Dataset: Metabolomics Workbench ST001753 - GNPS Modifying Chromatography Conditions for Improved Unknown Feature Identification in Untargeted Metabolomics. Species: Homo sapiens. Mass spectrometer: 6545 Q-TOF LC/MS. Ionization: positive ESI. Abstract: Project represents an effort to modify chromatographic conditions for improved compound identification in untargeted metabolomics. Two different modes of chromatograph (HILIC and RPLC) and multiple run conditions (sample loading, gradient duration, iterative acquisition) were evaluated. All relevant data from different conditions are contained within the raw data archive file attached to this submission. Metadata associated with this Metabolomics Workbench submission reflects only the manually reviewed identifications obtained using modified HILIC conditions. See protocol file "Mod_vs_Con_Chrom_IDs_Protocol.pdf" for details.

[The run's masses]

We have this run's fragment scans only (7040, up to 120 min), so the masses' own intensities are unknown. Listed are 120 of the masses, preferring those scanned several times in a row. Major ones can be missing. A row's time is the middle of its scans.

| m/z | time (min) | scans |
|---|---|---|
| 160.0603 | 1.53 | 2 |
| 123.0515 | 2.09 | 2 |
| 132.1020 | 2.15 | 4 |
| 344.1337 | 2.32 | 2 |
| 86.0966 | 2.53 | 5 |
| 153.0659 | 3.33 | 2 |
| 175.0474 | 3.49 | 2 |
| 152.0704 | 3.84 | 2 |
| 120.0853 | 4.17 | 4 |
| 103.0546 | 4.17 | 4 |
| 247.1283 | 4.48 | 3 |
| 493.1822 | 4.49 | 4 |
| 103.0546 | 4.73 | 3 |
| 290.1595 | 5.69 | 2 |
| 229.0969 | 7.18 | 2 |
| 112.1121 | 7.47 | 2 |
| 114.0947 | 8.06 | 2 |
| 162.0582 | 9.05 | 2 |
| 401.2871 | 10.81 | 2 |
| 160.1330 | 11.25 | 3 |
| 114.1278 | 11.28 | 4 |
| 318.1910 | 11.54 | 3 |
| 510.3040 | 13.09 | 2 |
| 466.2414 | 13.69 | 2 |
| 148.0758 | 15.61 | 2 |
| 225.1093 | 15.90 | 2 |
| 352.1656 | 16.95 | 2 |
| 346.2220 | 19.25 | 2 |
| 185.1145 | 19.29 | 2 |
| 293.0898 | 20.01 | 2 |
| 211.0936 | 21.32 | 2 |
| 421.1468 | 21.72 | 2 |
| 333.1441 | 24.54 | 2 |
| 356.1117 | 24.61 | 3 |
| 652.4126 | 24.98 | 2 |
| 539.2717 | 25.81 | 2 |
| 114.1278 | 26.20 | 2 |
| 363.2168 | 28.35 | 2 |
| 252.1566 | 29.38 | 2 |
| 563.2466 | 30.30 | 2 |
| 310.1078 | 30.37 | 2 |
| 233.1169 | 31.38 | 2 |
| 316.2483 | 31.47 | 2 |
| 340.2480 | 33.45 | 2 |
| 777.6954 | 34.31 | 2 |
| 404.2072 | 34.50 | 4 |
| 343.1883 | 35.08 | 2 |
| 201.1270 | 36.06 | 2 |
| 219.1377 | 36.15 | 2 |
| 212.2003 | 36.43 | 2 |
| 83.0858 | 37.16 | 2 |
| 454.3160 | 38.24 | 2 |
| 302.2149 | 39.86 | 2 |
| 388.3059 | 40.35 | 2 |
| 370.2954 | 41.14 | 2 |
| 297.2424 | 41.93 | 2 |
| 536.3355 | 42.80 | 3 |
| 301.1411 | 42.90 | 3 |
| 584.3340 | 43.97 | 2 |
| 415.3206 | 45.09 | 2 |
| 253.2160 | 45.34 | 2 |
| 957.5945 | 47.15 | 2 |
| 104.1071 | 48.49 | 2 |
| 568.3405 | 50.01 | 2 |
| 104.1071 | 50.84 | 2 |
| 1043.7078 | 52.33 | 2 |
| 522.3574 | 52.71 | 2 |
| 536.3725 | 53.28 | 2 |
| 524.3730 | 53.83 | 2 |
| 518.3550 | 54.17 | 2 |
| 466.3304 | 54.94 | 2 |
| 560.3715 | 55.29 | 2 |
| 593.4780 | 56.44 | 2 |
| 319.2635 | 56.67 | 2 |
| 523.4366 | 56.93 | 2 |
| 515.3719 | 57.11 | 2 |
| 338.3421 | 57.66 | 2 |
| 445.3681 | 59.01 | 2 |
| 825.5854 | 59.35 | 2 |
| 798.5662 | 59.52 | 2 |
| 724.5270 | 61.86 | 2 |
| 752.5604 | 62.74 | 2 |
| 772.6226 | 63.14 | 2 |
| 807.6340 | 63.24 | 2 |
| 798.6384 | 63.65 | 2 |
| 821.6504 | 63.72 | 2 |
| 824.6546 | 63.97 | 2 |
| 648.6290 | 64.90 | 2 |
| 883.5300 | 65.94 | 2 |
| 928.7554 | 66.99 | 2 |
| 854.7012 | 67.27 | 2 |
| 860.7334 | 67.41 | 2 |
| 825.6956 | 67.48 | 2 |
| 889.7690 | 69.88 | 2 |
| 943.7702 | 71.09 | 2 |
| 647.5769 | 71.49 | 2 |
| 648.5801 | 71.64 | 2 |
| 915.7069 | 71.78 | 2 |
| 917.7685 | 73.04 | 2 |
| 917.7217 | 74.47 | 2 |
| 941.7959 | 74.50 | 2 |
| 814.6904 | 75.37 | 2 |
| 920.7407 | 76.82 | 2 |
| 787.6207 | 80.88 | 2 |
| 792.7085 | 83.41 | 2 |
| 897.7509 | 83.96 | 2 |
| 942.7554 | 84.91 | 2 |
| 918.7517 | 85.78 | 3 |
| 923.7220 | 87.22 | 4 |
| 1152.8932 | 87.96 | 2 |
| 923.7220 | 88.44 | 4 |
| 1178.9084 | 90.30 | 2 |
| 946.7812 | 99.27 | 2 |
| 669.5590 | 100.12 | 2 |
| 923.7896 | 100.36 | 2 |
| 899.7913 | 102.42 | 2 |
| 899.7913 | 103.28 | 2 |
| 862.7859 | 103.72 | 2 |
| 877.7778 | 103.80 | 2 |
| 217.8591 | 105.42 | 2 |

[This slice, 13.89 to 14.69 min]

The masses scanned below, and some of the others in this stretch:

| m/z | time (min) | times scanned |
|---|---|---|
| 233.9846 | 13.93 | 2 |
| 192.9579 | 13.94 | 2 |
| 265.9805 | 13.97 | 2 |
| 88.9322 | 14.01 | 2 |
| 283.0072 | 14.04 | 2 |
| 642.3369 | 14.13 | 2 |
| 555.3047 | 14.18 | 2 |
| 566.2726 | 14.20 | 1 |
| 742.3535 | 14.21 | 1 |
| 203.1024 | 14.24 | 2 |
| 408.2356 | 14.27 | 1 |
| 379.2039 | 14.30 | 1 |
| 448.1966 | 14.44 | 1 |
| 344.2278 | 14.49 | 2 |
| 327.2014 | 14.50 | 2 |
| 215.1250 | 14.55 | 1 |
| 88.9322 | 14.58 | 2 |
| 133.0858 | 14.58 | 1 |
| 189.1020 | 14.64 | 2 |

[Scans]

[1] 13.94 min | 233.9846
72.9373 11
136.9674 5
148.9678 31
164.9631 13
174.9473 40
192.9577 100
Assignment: Reads as inorganic or metal-containing ion. Estimated probability 0.80.

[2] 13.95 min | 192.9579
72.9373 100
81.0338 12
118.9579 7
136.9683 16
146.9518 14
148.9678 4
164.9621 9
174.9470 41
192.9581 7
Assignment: Reads as inorganic or metal-containing ion. Estimated probability 0.80.

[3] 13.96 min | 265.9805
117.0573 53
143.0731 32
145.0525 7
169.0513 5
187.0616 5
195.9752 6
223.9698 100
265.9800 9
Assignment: C11H9BrNO2+; most likely C11H8BrNO2 as [M+H]+. No structure assigned. Estimated probability 0.73.
Peaks: m/z 117.0573 C8H7N+• | m/z 143.0731 C10H9N+• | m/z 195.9752 C8H7BrN+ loss of C3H2O2 | m/z 223.9698 C9H7BrNO+ loss of C2H2O | m/z 265.9800 precursor

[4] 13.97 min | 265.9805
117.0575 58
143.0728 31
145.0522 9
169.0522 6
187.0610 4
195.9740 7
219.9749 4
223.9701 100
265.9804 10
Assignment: C11H9BrNO2+; most likely C11H8BrNO2 as [M+H]+. No structure assigned. Estimated probability 0.73.
Peaks: m/z 117.0575 C8H7N+• | m/z 143.0728 C10H9N+• | m/z 219.9749 C10H7BrN+ loss of CH2O2 | m/z 223.9701 C9H7BrNO+ loss of C2H2O | m/z 265.9804 precursor

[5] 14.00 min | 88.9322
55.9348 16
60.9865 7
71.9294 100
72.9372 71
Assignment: Reads as inorganic or metal-containing ion. Estimated probability 0.80.

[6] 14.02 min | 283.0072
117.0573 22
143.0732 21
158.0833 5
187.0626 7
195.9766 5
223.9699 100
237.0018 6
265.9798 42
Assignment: Tentatively 5-Bromo-tryptophan, NC(Cc1c[nH]c2ccc(Br)cc12)C(=O)O or a related isomer (C11H11BrN2O2, [M+H]+). Estimated probability 0.51. Likely class: Indoles and derivatives.
Peaks: m/z 117.0573 C8H7N+• | m/z 143.0732 C10H9N+• | m/z 223.9699 C9H7BrNO+ loss of C2H5NO | m/z 237.0018 C10H10BrN2+ loss of CH2O2 | m/z 265.9798 C11H9BrNO2+ loss of NH3
Structure candidates for C11H11BrN2O2 [M+H]+, most likely first: 5-Bromo-tryptophan, NC(Cc1c[nH]c2ccc(Br)cc12)C(=O)O, p=0.22 | 2-amino-3-(6-bromo-1H-indol-3-yl)propanoic acid, NC(Cc1c[nH]c2cc(Br)ccc12)C(=O)O, p=0.18 | not listed, p=0.60

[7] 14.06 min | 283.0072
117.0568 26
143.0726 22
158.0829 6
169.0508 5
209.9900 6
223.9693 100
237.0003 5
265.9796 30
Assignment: Tentatively 5-Bromo-tryptophan, NC(Cc1c[nH]c2ccc(Br)cc12)C(=O)O or a related isomer (C11H11BrN2O2, [M+H]+). Estimated probability 0.51. Likely class: Indoles and derivatives.
Peaks: m/z 117.0568 C8H7N+• | m/z 143.0726 C10H9N+• | m/z 209.9900 C9H9BrN+ loss of C2H3NO2 | m/z 223.9693 C9H7BrNO+ loss of C2H5NO | m/z 265.9796 C11H9BrNO2+ loss of NH3
Structure candidates for C11H11BrN2O2 [M+H]+, most likely first: 5-Bromo-tryptophan, NC(Cc1c[nH]c2ccc(Br)cc12)C(=O)O, p=0.22 | 2-amino-3-(6-bromo-1H-indol-3-yl)propanoic acid, NC(Cc1c[nH]c2cc(Br)ccc12)C(=O)O, p=0.18 | not listed, p=0.60

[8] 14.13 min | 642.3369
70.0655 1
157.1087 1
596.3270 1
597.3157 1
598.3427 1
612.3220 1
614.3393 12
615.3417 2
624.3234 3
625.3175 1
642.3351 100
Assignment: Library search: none. Ranked ion formulas (unconfirmed): C46H44NO2+ 0.46. Precursor loses H2O to 624.3234, CO to 614.3393. Fragments with one fitting formula: 70.0655 C4H8N+.

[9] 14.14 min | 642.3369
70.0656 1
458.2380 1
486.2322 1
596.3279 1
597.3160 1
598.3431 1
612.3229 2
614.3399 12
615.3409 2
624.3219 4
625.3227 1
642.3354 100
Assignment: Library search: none. Ranked ion formulas (unconfirmed): C46H44NO2+ 0.27. Precursor loses CO to 614.3399. Fragments with one fitting formula: 70.0656 C4H8N+.

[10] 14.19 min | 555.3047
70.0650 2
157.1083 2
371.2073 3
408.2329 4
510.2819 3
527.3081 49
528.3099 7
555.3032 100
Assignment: C27H39N8O5+; most likely C27H38N8O5 as [M+H]+. No structure assigned. Estimated probability 0.96. Likely class: Carboxylic acids and derivatives.
Peaks: m/z 70.0650 C4H8N+ | m/z 157.1083 C6H13N4O+ | m/z 371.2073 C20H27N4O3+ loss of C7H12N4O2 | m/z 408.2329 C18H30N7O4+ loss of C9H9NO | m/z 510.2819 C26H36N7O4+ loss of CH3NO | m/z 527.3081 C26H39N8O4+ loss of CO | m/z 555.3032 precursor
Structure candidates for C27H38N8O5 [M+H]+, most likely first: N=C(N)NCCCC1NC(=O)C(Cc2ccccc2)NC(=O)CNC(=O)C2CCCN2C(=O)C2CCCN2C1=O (in silico), p=0.07 | N=C(N)NCCCC1NC(=O)C2CCCN2C(=O)C(Cc2ccccc2)NC(=O)CNC(=O)C2CCCN2C1=O (in silico), p=0.05 | N=C(N)NCCCC1NC(=O)C2CCCN2C(=O)CNC(=O)C2CCCN2C(=O)C(Cc2ccccc2)NC1=O (in silico), p=0.03 | not listed, p=0.85

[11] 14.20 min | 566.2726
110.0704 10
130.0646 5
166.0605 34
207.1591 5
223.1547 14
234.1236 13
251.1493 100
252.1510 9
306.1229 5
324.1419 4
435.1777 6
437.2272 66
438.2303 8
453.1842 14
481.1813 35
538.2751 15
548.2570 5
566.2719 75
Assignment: C28H36N7O6+; most likely C28H35N7O6 as [M+H]+. No structure assigned. Estimated probability 0.96. Likely class: Carboxylic acids and derivatives.
Peaks: m/z 110.0704 C5H8N3+ | m/z 130.0646 C9H8N+ | m/z 166.0605 C7H8N3O2+ | m/z 223.1547 C11H19N4O+ | m/z 234.1236 C12H16N3O2+ | m/z 306.1229 C18H16N3O2+ | m/z 437.2272 C23H29N6O3+ loss of C5H7NO3 | m/z 481.1813 C23H25N6O6+ loss of C5H11N | m/z 538.2751 C27H36N7O5+ loss of CO | m/z 566.2719 precursor

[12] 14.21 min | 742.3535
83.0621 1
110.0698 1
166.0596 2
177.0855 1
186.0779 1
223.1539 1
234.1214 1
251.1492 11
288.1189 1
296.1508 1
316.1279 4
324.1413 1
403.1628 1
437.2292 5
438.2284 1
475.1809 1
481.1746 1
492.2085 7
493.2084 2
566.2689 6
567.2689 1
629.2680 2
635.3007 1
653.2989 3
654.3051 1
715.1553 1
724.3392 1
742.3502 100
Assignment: C34H48N9O10+; most likely C34H47N9O10 as [M+H]+. No structure assigned. Estimated probability 0.96. Likely class: Polypeptides.
Peaks: m/z 186.0779 C9H8N5+ | m/z 296.1508 C16H18N5O+ | m/z 316.1279 C16H18N3O4+ | m/z 324.1413 C12H18N7O4+ | m/z 635.3007 C29H43N6O10+ loss of C5H5N3 | m/z 724.3392 C34H46N9O9+ loss of H2O | m/z 742.3502 precursor

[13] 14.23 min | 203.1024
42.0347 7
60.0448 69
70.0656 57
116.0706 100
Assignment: Likely Ser-Pro, NC(CO)C(=O)N1CCCC1C(=O)O or a close isomer (C8H14N2O4, [M+H]+). Estimated probability 0.71. Likely class: Carboxylic acids and derivatives.
Peaks: m/z 42.0347 C2H4N+ loss of C6H11NO4 | m/z 60.0448 C2H6NO+ loss of C6H9NO3 | m/z 70.0656 C4H8N+ loss of C4H7NO4 | m/z 116.0706 C5H10NO2+ loss of C3H5NO2

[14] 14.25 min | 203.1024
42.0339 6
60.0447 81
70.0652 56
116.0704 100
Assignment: Likely Ser-Pro, NC(CO)C(=O)N1CCCC1C(=O)O or a close isomer (C8H14N2O4, [M+H]+). Estimated probability 0.71. Likely class: Carboxylic acids and derivatives.
Peaks: m/z 42.0339 C2H4N+ loss of C6H11NO4 | m/z 60.0447 C2H6NO+ loss of C6H9NO3 | m/z 70.0652 C4H8N+ loss of C4H7NO4 | m/z 116.0704 C5H10NO2+ loss of C3H5NO2

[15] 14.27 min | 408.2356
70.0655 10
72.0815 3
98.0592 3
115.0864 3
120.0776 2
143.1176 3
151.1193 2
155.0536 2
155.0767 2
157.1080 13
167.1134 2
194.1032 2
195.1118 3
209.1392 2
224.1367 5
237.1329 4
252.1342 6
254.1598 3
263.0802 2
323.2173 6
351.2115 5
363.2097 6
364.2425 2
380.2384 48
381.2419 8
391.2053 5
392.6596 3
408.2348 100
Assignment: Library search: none. Ranked ion formulas (unconfirmed): C18H30N7O4+ 0.28. Fragments with one fitting formula: 157.1080 C6H13N4O+, 143.1176 C7H15N2O+, 115.0864 C5H11N2O+, 70.0655 C4H8N+. Often a marker: 70.0655 (proline immonium); isomers are possible.

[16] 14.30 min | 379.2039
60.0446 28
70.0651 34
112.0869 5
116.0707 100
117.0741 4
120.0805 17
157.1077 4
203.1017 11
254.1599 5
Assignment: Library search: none. No confident formula. Fragments with one fitting formula: 120.0805 C8H10N+, 116.0707 C5H10NO2+, 70.0651 C4H8N+, 60.0446 C2H6NO+. Often a marker: 120.0805 (phenylalanine immonium), 70.0651 (proline immonium); isomers are possible.

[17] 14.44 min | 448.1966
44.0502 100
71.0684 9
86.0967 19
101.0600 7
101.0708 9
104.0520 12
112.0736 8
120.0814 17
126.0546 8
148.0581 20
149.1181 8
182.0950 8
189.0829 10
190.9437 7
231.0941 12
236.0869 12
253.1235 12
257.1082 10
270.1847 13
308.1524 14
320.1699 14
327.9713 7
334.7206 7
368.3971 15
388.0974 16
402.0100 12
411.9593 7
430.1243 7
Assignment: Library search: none. No confident formula. Fragments with one fitting formula: 126.0546 C6H8NO2+, 101.0708 C4H9N2O+, 101.0600 C5H9O2+, 86.0967 C5H12N+. Often a marker: 86.0967 (leucine or isoleucine immonium); isomers are possible.

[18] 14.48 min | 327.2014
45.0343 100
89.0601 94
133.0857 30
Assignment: Likely heptaethylene glycol, OCCOCCOCCOCCOCCOCCOCCO or a close isomer (C14H30O8, [M+H]+). Estimated probability 0.84. Likely class: Organooxygen compounds.
Peaks: m/z 45.0343 C2H5O+ | m/z 89.0601 C4H9O2+ | m/z 133.0857 C6H13O3+ loss of C8H18O5
Structure candidates for C14H30O8 [M+H]+, most likely first: heptaethylene glycol, OCCOCCOCCOCCOCCOCCOCCO, p=0.46 | not listed, p=0.54

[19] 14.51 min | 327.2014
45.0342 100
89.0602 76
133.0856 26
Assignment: Likely heptaethylene glycol, OCCOCCOCCOCCOCCOCCOCCO or a close isomer (C14H30O8, [M+H]+). Estimated probability 0.84. Likely class: Organooxygen compounds.
Peaks: m/z 45.0342 C2H5O+ | m/z 89.0602 C4H9O2+ | m/z 133.0856 C6H13O3+ loss of C8H18O5
Structure candidates for C14H30O8 [M+H]+, most likely first: heptaethylene glycol, OCCOCCOCCOCCOCCOCCOCCO, p=0.46 | not listed, p=0.54

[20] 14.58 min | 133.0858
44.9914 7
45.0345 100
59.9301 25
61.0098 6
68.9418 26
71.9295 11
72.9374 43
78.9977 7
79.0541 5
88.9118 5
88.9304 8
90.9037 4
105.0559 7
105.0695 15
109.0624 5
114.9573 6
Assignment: C6H13O3+; most likely C6H12O3 as [M+H]+. No structure assigned.

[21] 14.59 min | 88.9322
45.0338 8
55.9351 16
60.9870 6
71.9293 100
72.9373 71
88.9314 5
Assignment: Reads as inorganic or metal-containing ion. Estimated probability 0.80.

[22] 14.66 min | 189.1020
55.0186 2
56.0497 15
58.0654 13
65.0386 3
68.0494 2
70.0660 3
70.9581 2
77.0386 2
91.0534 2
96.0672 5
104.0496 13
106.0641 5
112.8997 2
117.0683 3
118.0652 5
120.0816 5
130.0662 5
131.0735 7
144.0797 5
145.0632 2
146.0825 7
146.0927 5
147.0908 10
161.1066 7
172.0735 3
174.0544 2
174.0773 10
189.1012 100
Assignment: Level 3: C11H12N2O | [M+H]+ | Antipyrine or isomer | Cc1cc(=O)n(-c2ccccc2)n1C. (Organoheterocyclic compounds > Azoles).
Peaks: m/z 56.0497 C3H6N+ loss of C8H7NO | m/z 58.0654 C3H8N+ loss of C8H5NO | m/z 77.0386 C6H5+ loss of C5H8N2O | m/z 91.0534 C7H7+ loss of C4H6N2O | m/z 104.0496 C7H6N+ loss of C4H7NO | m/z 106.0641 C7H8N+ loss of C4H5NO | m/z 118.0652 C8H8N+ loss of C3H5NO | m/z 131.0735 C9H9N+• | m/z 144.0797 C10H10N+ loss of CH3NO | m/z 147.0908 C9H11N2+ loss of C2H2O | m/z 161.1066 C10H13N2+ loss of CO | m/z 189.1012 precursor

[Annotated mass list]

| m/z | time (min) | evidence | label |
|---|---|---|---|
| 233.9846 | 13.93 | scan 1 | probably an inorganic or metal-containing ion |
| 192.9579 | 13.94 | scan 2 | probably an inorganic or metal-containing ion |
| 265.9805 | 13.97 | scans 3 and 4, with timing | probably [M+H-NH3]+ of the molecule that gives 283.0072 (tentatively 5-Bromo-tryptophan or an isomer) |
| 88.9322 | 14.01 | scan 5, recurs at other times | probably an inorganic or metal-containing ion (perhaps background, or a peak's tail) |
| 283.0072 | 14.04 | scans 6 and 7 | tentatively 5-Bromo-tryptophan or an isomer, C11H11BrN2O2 [M+H]+ |
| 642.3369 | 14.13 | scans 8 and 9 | unknown |
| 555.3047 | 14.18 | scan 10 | probably C27H38N8O5 [M+H]+ |
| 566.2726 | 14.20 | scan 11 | probably C28H35N7O6 [M+H]+ |
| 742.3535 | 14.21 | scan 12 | probably C34H47N9O10 [M+H]+ |
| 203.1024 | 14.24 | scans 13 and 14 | likely Ser-Pro or an isomer, C8H14N2O4 [M+H]+ |
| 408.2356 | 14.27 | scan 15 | unknown |
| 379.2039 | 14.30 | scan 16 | unknown |
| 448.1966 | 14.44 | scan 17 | unknown |
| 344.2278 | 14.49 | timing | probably [M+NH4]+ of the molecule that gives 327.2014 (likely heptaethylene glycol or an isomer), usually a lab contaminant |
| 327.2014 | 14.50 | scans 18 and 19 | likely heptaethylene glycol or an isomer, C14H30O8 [M+H]+, usually a lab contaminant |
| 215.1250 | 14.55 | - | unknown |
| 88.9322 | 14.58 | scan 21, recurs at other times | probably an inorganic or metal-containing ion (perhaps background, or a peak's tail) |
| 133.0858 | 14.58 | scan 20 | probably C6H12O3 [M+H]+ |
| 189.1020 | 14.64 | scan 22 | tentatively Antipyrine or an isomer, C11H12N2O [M+H]+ |

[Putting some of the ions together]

- At 14.04 min, 2 masses probably come from one molecule, tentatively 5-Bromo-tryptophan or an isomer (C11H11BrN2O2): 283.0072 [M+H]+ and 265.9805 [M+H-NH3]+.
- At 14.50 min, 2 masses probably come from one molecule, likely heptaethylene glycol or an isomer (C14H30O8), usually a lab contaminant: 327.2014 [M+H]+ and 344.2278 [M+NH4]+.